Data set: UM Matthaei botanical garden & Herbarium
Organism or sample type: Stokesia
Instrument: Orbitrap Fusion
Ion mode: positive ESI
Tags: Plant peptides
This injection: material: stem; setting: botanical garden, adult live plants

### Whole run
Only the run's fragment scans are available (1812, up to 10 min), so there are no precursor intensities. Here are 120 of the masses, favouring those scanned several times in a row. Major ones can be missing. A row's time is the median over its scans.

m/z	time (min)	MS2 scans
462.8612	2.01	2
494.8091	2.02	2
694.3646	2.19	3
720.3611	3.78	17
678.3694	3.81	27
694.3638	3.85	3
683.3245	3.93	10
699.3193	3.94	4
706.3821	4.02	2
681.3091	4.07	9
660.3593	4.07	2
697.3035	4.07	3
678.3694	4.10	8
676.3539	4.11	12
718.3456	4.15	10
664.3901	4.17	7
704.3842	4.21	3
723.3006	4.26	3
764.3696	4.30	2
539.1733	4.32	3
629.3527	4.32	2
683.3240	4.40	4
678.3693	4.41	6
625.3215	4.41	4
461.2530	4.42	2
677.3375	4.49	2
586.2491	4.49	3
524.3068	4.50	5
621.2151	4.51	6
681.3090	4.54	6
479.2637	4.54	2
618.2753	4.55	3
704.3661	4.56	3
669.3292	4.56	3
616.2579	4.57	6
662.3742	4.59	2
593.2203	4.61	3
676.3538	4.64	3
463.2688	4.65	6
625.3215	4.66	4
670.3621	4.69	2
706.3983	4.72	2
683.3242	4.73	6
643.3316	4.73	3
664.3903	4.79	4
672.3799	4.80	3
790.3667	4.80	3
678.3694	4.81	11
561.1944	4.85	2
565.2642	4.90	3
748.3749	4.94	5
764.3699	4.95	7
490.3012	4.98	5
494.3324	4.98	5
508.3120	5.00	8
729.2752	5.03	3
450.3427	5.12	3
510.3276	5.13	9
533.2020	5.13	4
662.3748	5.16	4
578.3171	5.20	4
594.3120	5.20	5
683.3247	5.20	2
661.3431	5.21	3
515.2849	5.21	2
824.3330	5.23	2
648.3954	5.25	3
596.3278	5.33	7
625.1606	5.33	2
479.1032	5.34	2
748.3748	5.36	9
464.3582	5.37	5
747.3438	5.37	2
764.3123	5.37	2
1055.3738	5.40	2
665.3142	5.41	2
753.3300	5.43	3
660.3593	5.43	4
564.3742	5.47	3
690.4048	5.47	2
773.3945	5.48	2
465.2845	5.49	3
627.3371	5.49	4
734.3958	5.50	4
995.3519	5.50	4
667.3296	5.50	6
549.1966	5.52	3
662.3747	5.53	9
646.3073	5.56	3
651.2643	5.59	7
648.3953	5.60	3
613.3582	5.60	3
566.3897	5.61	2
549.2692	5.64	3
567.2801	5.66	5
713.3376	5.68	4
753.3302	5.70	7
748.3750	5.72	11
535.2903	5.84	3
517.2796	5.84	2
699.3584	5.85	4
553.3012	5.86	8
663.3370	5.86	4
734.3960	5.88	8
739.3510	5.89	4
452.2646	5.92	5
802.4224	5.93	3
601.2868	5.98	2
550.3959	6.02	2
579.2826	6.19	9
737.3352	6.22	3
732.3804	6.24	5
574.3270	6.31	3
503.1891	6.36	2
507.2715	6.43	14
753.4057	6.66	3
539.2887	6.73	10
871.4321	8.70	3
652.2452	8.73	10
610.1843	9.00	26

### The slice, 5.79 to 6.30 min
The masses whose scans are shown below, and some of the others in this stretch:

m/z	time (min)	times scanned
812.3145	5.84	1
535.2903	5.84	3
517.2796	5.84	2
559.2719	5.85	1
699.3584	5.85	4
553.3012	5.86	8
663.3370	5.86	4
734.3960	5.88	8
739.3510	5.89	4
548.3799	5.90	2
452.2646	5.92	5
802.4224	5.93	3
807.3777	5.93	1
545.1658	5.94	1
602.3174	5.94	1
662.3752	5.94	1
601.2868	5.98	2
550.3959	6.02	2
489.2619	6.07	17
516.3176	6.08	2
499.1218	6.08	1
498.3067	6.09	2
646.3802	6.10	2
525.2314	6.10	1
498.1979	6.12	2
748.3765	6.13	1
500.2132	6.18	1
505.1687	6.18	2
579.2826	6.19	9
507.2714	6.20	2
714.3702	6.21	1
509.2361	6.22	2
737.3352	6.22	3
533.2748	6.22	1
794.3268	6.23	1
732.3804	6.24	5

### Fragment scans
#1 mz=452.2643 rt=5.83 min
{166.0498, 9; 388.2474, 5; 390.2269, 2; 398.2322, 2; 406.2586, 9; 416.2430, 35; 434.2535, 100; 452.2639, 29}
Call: Ion C24H38NO7+, likely [M+H]+ of C24H37NO7; structure open.
Peak formulas, by exact mass:
  166.0498 = C8H8NO3+
  388.2474 = C23H34NO4+ (CH2O2 + H2O lost)
  406.2586 = C23H36NO5+ (CH2O2 lost)
  416.2430 = C24H34NO5+ (2 H2O lost)
  434.2535 = C24H36NO6+ (H2O lost)
  452.2639 = C24H38NO7+ precursor

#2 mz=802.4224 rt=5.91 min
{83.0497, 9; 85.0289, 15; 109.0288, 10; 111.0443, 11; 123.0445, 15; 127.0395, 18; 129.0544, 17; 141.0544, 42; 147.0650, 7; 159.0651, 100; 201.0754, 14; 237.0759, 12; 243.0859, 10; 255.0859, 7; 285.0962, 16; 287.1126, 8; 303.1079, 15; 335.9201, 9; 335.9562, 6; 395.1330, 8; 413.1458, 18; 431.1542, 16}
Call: Ion C39H64NO16+, likely [M+NH4]+ of C39H60O16; structure open. Likely class: Prenol lipids.
Peak formulas, by exact mass:
  83.0497 = C5H7O+
  85.0289 = C4H5O2+
  109.0288 = C6H5O2+
  111.0443 = C6H7O2+
  123.0445 = C7H7O2+
  127.0395 = C6H7O3+
  129.0544 = C6H9O3+
  141.0544 = C7H9O3+
  147.0650 = C6H11O4+
  159.0651 = C7H11O4+
  201.0754 = C9H13O5+
  237.0759 = C12H13O5+
  243.0859 = C11H15O6+
  255.0859 = C12H15O6+
  285.0962 = C13H17O7+
  287.1126 = C13H19O7+
  303.1079 = C13H19O8+
  395.1330 = C19H23O9+
  413.1458 = C19H25O10+
  431.1542 = C19H27O11+

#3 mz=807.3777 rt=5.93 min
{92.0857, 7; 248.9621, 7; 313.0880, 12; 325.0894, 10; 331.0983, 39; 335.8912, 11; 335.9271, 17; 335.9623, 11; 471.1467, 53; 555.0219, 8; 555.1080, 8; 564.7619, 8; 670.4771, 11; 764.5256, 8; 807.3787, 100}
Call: Appears at about the same time as scan 2, and together they fit one molecule, C39H60O16, as [M+NH4]+ there and [M+Na]+ here. That would make the ion C39H60NaO16+.

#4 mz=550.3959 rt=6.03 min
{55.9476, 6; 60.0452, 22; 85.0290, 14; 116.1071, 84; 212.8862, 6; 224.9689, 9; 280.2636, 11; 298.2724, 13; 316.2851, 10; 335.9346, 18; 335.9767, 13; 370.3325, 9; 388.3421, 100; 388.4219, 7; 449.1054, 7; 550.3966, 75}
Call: Tentatively the lipid HexCer 22:0;O3 (C28H55NO9, [M+H]+).
Peak formulas, by exact mass:
  60.0452 = C2H6NO+
  85.0290 = C4H5O2+
  116.1071 = C6H14NO+
  280.2636 = C18H34NO+
  316.2851 = C18H38NO3+
  370.3325 = C22H44NO3+
  388.3421 = C22H46NO4+
  550.3966 = C28H56NO9+ precursor

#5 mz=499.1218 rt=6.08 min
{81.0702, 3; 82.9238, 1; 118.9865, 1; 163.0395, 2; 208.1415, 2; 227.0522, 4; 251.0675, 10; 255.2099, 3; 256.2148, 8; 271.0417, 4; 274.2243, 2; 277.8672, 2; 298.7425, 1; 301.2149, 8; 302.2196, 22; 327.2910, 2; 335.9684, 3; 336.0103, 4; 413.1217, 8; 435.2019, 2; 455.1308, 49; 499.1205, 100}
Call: Ion formula probably C23H24NaO11+.
Peak formulas, by exact mass:
  81.0702 = C6H9+
  227.0522 = C8H12NaO6+
  251.0675 = C14H12NaO3+
  271.0417 = C9H12NaO8+
  413.1217 = C20H22NaO8+ (C3H2O3 lost)
  455.1308 = C22H24NaO9+ (CO2 lost)
  499.1205 = C23H24NaO11+ precursor

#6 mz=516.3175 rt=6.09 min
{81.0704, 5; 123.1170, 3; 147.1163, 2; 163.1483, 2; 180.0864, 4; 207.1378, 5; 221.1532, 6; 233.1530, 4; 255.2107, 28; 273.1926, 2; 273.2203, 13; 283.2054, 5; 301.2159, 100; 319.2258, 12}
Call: Ion C26H46NO9+, likely [M+NH4]+ of C26H42O9; structure open. Much of the strong signal is not assigned to this ion.

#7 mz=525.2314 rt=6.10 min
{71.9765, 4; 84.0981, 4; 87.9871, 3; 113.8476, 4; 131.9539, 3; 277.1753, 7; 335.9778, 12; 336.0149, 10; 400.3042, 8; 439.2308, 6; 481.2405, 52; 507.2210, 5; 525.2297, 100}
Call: Ion formula probably C24H38NaO11+. This ion alone may not settle the call.
Peak formulas, by exact mass:
  439.2308 = C21H36NaO8+ (C3H2O3 lost)
  481.2405 = C23H38NaO9+ (CO2 lost)
  507.2210 = C24H36NaO10+ (H2O lost)
  525.2297 = C24H38NaO11+ precursor

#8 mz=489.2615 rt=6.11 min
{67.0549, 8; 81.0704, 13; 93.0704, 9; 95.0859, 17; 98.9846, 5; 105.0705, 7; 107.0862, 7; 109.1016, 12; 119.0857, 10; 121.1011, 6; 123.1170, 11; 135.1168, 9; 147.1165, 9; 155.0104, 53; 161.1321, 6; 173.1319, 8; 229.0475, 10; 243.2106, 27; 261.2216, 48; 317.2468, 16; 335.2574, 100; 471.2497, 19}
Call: Ion formula probably C24H42O8P+. Likely class: Glycerophospholipids.
Peak formulas, by exact mass:
  67.0549 = C5H7+
  81.0704 = C6H9+
  93.0704 = C7H9+
  95.0859 = C7H11+
  98.9846 = H4O4P+
  105.0705 = C8H9+
  107.0862 = C8H11+
  109.1016 = C8H13+
  119.0857 = C9H11+
  121.1011 = C9H13+
  123.1170 = C9H15+
  135.1168 = C10H15+
  147.1165 = C11H15+
  155.0104 = C3H8O5P+
  161.1321 = C12H17+
  173.1319 = C13H17+
  229.0475 = C6H14O7P+
  243.2106 = C18H27+
  261.2216 = C18H29O+
  317.2468 = C21H33O2+
  335.2574 = C21H35O3+
  471.2497 = C24H40O7P+ (H2O lost)

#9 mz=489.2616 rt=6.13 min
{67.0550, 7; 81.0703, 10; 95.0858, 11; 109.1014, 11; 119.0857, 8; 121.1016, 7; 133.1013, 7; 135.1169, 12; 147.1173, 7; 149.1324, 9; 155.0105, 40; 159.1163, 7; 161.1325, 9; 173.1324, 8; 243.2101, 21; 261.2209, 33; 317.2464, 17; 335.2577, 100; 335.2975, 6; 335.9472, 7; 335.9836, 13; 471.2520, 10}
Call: Ion formula probably C24H42O8P+.
Peak formulas, by exact mass:
  67.0550 = C5H7+
  81.0703 = C6H9+
  95.0858 = C7H11+
  109.1014 = C8H13+
  119.0857 = C9H11+
  121.1016 = C9H13+
  133.1013 = C10H13+
  135.1169 = C10H15+
  147.1173 = C11H15+
  149.1324 = C11H17+
  155.0105 = C3H8O5P+
  159.1163 = C12H15+
  161.1325 = C12H17+
  173.1324 = C13H17+
  243.2101 = C18H27+
  261.2209 = C18H29O+
  317.2464 = C21H33O2+
  335.2577 = C21H35O3+
  471.2520 = C24H40O7P+ (H2O lost)

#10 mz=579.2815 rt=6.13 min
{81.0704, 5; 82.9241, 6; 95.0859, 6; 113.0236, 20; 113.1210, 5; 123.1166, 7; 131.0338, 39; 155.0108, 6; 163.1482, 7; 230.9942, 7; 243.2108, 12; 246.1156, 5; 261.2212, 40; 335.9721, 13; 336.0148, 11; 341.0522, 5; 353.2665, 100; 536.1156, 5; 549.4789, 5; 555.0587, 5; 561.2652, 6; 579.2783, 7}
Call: Likely the lipid SQMG 16:0 (C25H48O11S, [M+Na]+).
Peak formulas, by exact mass:
  81.0704 = C6H9+
  95.0859 = C7H11+
  113.0236 = C5H5O3+
  123.1166 = C9H15+
  131.0338 = C5H7O4+
  163.1482 = C12H19+
  230.9942 = C6H8NaO6S+
  243.2108 = C18H27+
  261.2212 = C18H29O+
  341.0522 = C9H18NaO10S+
  353.2665 = C19H38NaO4+
  579.2783 = C25H48NaO11S+ precursor

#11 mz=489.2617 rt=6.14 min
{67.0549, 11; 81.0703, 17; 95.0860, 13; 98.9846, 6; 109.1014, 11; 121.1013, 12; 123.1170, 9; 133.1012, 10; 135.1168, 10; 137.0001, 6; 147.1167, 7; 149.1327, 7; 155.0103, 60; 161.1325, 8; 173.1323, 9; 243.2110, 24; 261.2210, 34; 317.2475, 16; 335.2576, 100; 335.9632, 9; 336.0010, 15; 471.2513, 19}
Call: Ion formula probably C24H42O8P+.
Peak formulas, by exact mass:
  67.0549 = C5H7+
  81.0703 = C6H9+
  95.0860 = C7H11+
  98.9846 = H4O4P+
  109.1014 = C8H13+
  121.1013 = C9H13+
  123.1170 = C9H15+
  133.1012 = C10H13+
  135.1168 = C10H15+
  137.0001 = C3H6O4P+
  147.1167 = C11H15+
  149.1327 = C11H17+
  155.0103 = C3H8O5P+
  161.1325 = C12H17+
  173.1323 = C13H17+
  243.2110 = C18H27+
  261.2210 = C18H29O+
  317.2475 = C21H33O2+
  335.2576 = C21H35O3+
  471.2513 = C24H40O7P+ (H2O lost)

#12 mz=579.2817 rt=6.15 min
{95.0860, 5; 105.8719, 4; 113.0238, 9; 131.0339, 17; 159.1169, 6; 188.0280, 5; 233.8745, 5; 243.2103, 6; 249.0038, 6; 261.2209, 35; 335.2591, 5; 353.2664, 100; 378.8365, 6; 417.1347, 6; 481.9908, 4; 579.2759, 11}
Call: Likely the lipid SQMG 16:0 (C25H48O11S, [M+Na]+). A better scan would help confirm this.
Peak formulas, by exact mass:
  95.0860 = C7H11+
  113.0238 = C5H5O3+
  131.0339 = C5H7O4+
  159.1169 = C12H15+
  243.2103 = C18H27+
  261.2209 = C18H29O+
  353.2664 = C19H38NaO4+
  579.2759 = C25H48NaO11S+ precursor

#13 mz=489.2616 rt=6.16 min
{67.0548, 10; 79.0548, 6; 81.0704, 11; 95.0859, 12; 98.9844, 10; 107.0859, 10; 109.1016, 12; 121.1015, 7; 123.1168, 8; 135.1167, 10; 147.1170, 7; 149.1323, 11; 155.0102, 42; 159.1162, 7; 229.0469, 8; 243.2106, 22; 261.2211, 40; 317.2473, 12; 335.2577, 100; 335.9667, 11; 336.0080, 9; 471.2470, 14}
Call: Ion formula probably C24H42O8P+.
Peak formulas, by exact mass:
  67.0548 = C5H7+
  79.0548 = C6H7+
  81.0704 = C6H9+
  95.0859 = C7H11+
  98.9844 = H4O4P+
  107.0859 = C8H11+
  109.1016 = C8H13+
  121.1015 = C9H13+
  123.1168 = C9H15+
  135.1167 = C10H15+
  147.1170 = C11H15+
  149.1323 = C11H17+
  155.0102 = C3H8O5P+
  159.1162 = C12H15+
  229.0469 = C6H14O7P+
  243.2106 = C18H27+
  261.2211 = C18H29O+
  317.2473 = C21H33O2+
  335.2577 = C21H35O3+

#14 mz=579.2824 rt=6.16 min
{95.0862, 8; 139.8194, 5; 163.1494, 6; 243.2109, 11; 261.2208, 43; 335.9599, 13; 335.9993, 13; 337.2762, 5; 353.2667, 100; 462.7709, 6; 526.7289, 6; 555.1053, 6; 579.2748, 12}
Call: Likely the lipid SQMG 16:0 (C25H48O11S, [M+Na]+). A better scan would help confirm this.
Peak formulas, by exact mass:
  95.0862 = C7H11+
  243.2109 = C18H27+
  261.2208 = C18H29O+
  353.2667 = C19H38NaO4+
  579.2748 = C25H48NaO11S+ precursor

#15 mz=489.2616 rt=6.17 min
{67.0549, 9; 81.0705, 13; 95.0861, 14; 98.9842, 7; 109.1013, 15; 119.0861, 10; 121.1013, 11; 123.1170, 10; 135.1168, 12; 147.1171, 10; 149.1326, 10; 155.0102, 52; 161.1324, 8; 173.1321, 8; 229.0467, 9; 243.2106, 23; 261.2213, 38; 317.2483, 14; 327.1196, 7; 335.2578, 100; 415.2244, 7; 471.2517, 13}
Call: Ion formula probably C24H42O8P+. Likely class: Glycerophospholipids.
Peak formulas, by exact mass:
  67.0549 = C5H7+
  81.0705 = C6H9+
  95.0861 = C7H11+
  98.9842 = H4O4P+
  109.1013 = C8H13+
  119.0861 = C9H11+
  121.1013 = C9H13+
  123.1170 = C9H15+
  135.1168 = C10H15+
  147.1171 = C11H15+
  149.1326 = C11H17+
  155.0102 = C3H8O5P+
  161.1324 = C12H17+
  173.1321 = C13H17+
  229.0467 = C6H14O7P+
  243.2106 = C18H27+
  261.2213 = C18H29O+
  317.2483 = C21H33O2+
  327.1196 = C12H24O8P+
  335.2578 = C21H35O3+
  415.2244 = C21H36O6P+ (C3H6O2 lost)
  471.2517 = C24H40O7P+ (H2O lost)

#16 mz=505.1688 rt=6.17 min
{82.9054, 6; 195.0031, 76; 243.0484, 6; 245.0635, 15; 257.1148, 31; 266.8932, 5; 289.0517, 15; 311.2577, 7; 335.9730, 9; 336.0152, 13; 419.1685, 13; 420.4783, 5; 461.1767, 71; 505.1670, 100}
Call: The ion is C23H30NaO11+. A better scan would help confirm this.
Peak formulas, by exact mass:
  243.0484 = C8H12NaO7+
  245.0635 = C8H14NaO7+
  257.1148 = C14H18NaO3+
  419.1685 = C20H28NaO8+ (C3H2O3 lost)
  461.1767 = C22H30NaO9+ (CO2 lost)
  505.1670 = C23H30NaO11+ precursor

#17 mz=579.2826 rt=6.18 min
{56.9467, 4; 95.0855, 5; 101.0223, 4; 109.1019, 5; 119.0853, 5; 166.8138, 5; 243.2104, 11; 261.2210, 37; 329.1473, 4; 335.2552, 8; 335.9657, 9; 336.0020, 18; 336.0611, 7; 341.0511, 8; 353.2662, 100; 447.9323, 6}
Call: Likely the lipid SQMG 16:0 (C25H48O11S, [M+Na]+). A better scan would help confirm this.
Peak formulas, by exact mass:
  95.0855 = C7H11+
  109.1019 = C8H13+
  119.0853 = C9H11+
  243.2104 = C18H27+
  261.2210 = C18H29O+
  335.2552 = C19H36NaO3+
  341.0511 = C9H18NaO10S+
  353.2662 = C19H38NaO4+

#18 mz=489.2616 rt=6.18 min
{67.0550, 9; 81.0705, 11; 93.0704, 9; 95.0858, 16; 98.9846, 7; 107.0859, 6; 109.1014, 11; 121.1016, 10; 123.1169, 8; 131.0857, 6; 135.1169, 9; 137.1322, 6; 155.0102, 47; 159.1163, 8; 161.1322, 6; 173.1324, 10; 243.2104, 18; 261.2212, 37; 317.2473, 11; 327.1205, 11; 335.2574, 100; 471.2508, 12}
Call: Ion formula probably C24H42O8P+. Likely class: Glycerophospholipids.
Peak formulas, by exact mass:
  67.0550 = C5H7+
  81.0705 = C6H9+
  93.0704 = C7H9+
  95.0858 = C7H11+
  98.9846 = H4O4P+
  107.0859 = C8H11+
  109.1014 = C8H13+
  121.1016 = C9H13+
  123.1169 = C9H15+
  131.0857 = C10H11+
  135.1169 = C10H15+
  137.1322 = C10H17+
  155.0102 = C3H8O5P+
  159.1163 = C12H15+
  161.1322 = C12H17+
  173.1324 = C13H17+
  243.2104 = C18H27+
  261.2212 = C18H29O+
  317.2473 = C21H33O2+
  327.1205 = C12H24O8P+
  335.2574 = C21H35O3+
  471.2508 = C24H40O7P+ (H2O lost)

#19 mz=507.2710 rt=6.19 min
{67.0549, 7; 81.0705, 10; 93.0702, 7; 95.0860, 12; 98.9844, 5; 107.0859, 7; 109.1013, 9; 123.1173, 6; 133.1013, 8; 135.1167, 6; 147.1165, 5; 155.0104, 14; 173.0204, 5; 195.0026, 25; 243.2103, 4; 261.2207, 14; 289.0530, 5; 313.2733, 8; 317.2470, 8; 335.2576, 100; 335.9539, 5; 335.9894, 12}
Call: Likely the lipid LPG 18:3 (C24H43O9P, [M+H]+).
Peak formulas, by exact mass:
  67.0549 = C5H7+
  81.0705 = C6H9+
  93.0702 = C7H9+
  95.0860 = C7H11+
  98.9844 = H4O4P+
  107.0859 = C8H11+
  109.1013 = C8H13+
  123.1173 = C9H15+
  133.1013 = C10H13+
  135.1167 = C10H15+
  147.1165 = C11H15+
  155.0104 = C3H8O5P+
  173.0204 = C3H10O6P+
  243.2103 = C18H27+
  261.2207 = C18H29O+
  313.2733 = C19H37O3+
  317.2470 = C21H33O2+
  335.2576 = C21H35O3+

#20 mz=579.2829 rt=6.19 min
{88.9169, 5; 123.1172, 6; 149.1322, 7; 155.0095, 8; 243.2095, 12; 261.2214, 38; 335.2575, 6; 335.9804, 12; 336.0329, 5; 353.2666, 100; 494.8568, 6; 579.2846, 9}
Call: Likely the lipid SQMG 16:0 (C25H48O11S, [M+Na]+). A better scan would help confirm this.
Peak formulas, by exact mass:
  123.1172 = C9H15+
  149.1322 = C11H17+
  261.2214 = C18H29O+
  335.2575 = C19H36NaO3+
  353.2666 = C19H38NaO4+
  579.2846 = C25H48NaO11S+ precursor

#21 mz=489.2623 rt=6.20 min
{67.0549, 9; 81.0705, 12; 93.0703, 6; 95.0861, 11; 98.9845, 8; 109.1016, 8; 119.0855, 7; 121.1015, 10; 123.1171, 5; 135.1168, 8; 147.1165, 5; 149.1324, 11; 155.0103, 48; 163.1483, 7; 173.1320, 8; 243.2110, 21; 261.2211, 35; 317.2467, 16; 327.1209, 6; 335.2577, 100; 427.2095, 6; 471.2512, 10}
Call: Ion formula probably C24H42O8P+. Likely class: Glycerophospholipids.
Peak formulas, by exact mass:
  67.0549 = C5H7+
  81.0705 = C6H9+
  93.0703 = C7H9+
  95.0861 = C7H11+
  98.9845 = H4O4P+
  109.1016 = C8H13+
  119.0855 = C9H11+
  121.1015 = C9H13+
  123.1171 = C9H15+
  135.1168 = C10H15+
  147.1165 = C11H15+
  149.1324 = C11H17+
  155.0103 = C3H8O5P+
  163.1483 = C12H19+
  173.1320 = C13H17+
  243.2110 = C18H27+
  261.2211 = C18H29O+
  317.2467 = C21H33O2+
  327.1209 = C12H24O8P+
  335.2577 = C21H35O3+
  471.2512 = C24H40O7P+ (H2O lost)

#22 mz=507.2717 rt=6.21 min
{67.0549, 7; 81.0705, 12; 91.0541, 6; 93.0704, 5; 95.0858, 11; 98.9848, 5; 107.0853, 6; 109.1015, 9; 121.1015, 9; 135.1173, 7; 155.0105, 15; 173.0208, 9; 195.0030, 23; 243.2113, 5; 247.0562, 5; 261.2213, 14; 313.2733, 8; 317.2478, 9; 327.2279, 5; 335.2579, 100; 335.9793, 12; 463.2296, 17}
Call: Likely the lipid LPG 18:3 (C24H43O9P, [M+H]+).
Peak formulas, by exact mass:
  67.0549 = C5H7+
  81.0705 = C6H9+
  91.0541 = C7H7+
  93.0704 = C7H9+
  95.0858 = C7H11+
  98.9848 = H4O4P+
  107.0853 = C8H11+
  109.1015 = C8H13+
  121.1015 = C9H13+
  135.1173 = C10H15+
  155.0105 = C3H8O5P+
  173.0208 = C3H10O6P+
  243.2113 = C18H27+
  261.2213 = C18H29O+
  313.2733 = C19H37O3+
  317.2478 = C21H33O2+
  335.2579 = C21H35O3+

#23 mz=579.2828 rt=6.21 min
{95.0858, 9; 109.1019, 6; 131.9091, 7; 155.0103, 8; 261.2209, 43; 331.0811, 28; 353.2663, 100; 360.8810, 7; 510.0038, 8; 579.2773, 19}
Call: Likely the lipid SQMG 16:0 (C25H48O11S, [M+Na]+). A better scan would help confirm this.
Peak formulas, by exact mass:
  95.0858 = C7H11+
  109.1019 = C8H13+
  261.2209 = C18H29O+
  331.0811 = C12H20NaO7S+
  353.2663 = C19H38NaO4+
  579.2773 = C25H48NaO11S+ precursor

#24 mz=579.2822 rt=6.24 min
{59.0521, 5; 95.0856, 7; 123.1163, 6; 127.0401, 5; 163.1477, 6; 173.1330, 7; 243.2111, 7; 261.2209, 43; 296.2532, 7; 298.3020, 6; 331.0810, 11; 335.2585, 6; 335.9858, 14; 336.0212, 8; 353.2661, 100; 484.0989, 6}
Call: Likely the lipid SQMG 16:0 (C25H48O11S, [M+Na]+). A better scan would help confirm this.
Peak formulas, by exact mass:
  95.0856 = C7H11+
  123.1163 = C9H15+
  163.1477 = C12H19+
  173.1330 = C13H17+
  243.2111 = C18H27+
  261.2209 = C18H29O+
  331.0810 = C12H20NaO7S+
  353.2661 = C19H38NaO4+

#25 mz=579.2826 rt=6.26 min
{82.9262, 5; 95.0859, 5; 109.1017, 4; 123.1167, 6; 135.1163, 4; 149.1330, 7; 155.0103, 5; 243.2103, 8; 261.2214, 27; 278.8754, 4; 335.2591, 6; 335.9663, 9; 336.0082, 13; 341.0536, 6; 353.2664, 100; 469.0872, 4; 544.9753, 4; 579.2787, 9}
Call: Likely the lipid SQMG 16:0 (C25H48O11S, [M+Na]+). A better scan would help confirm this.
Peak formulas, by exact mass:
  95.0859 = C7H11+
  109.1017 = C8H13+
  123.1167 = C9H15+
  149.1330 = C11H17+
  243.2103 = C18H27+
  261.2214 = C18H29O+
  341.0536 = C11H17O10S+
  353.2664 = C19H38NaO4+
  579.2787 = C25H48NaO11S+ precursor

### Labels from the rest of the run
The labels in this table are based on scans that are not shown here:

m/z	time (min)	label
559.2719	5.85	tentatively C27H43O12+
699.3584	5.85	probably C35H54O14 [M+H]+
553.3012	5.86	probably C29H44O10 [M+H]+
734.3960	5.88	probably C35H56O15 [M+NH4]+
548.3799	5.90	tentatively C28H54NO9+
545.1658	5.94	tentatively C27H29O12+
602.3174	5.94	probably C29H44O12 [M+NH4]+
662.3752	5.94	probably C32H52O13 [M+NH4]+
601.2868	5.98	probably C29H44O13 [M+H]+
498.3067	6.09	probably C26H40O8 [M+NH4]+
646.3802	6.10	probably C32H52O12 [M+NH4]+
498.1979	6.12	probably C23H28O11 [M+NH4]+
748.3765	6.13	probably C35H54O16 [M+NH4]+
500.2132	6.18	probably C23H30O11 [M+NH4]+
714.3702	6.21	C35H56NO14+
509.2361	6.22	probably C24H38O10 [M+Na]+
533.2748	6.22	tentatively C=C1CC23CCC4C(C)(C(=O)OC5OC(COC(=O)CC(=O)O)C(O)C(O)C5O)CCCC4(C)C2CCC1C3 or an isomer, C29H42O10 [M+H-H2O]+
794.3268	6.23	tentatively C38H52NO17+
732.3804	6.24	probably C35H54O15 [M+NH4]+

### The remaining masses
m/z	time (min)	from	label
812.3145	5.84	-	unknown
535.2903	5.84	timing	probably [M+H-H2O]+ of the molecule that gives 553.3012 (C29H44O10)
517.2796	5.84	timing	probably [M+H-2H2O]+ of the molecule that gives 553.3012 (C29H44O10)
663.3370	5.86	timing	probably [M+H-2H2O]+ of the molecule that gives 699.3584 (C35H54O14)
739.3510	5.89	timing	probably [M+Na]+ of the molecule that gives 734.3960 (C35H56O15)
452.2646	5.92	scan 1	probably C24H37NO7 [M+H]+
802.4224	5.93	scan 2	probably C39H60O16 [M+NH4]+
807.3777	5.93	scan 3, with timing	probably [M+Na]+ of the molecule that gives 802.4224 (C39H60O16)
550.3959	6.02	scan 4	tentatively HexCer 22:0;O3, C28H55NO9 [M+H]+
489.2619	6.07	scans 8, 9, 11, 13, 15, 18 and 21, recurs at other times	tentatively C24H42O8P+ (perhaps background, or a peak's tail)
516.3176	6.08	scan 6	probably C26H42O9 [M+NH4]+ (the spectrum may be mixed)
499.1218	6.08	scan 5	tentatively C23H24NaO11+
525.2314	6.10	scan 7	tentatively C24H38NaO11+
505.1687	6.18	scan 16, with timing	probably [M+Na]+ of the molecule that gives 500.2132 (C23H30O11)
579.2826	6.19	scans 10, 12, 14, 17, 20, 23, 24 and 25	likely SQMG 16:0, C25H48O11S [M+Na]+
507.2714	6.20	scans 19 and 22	likely LPG 18:3, C24H43O9P [M+H]+
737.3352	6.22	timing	probably [M+Na]+ of the molecule that gives 732.3804 (C35H54O15)

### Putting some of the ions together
- At 5.85 min, 2 masses probably come from one molecule, C35H54O14: 699.3584 [M+H]+ and 663.3370 [M+H-2H2O]+.
- At 5.86 min, 3 masses probably come from one molecule, C29H44O10: 553.3012 [M+H]+, 535.2903 [M+H-H2O]+ and 517.2796 [M+H-2H2O]+.
- At 5.88 min, 2 masses probably come from one molecule, C35H56O15: 734.3960 [M+NH4]+ and 739.3510 [M+Na]+.
- At 5.93 min, 2 masses probably come from one molecule, C39H60O16: 802.4224 [M+NH4]+ and 807.3777 [M+Na]+.
- At 6.18 min, 2 masses probably come from one molecule, C23H30O11: 500.2132 [M+NH4]+ and 505.1687 [M+Na]+.
- At 6.24 min, 2 masses probably come from one molecule, C35H54O15: 732.3804 [M+NH4]+ and 737.3352 [M+Na]+.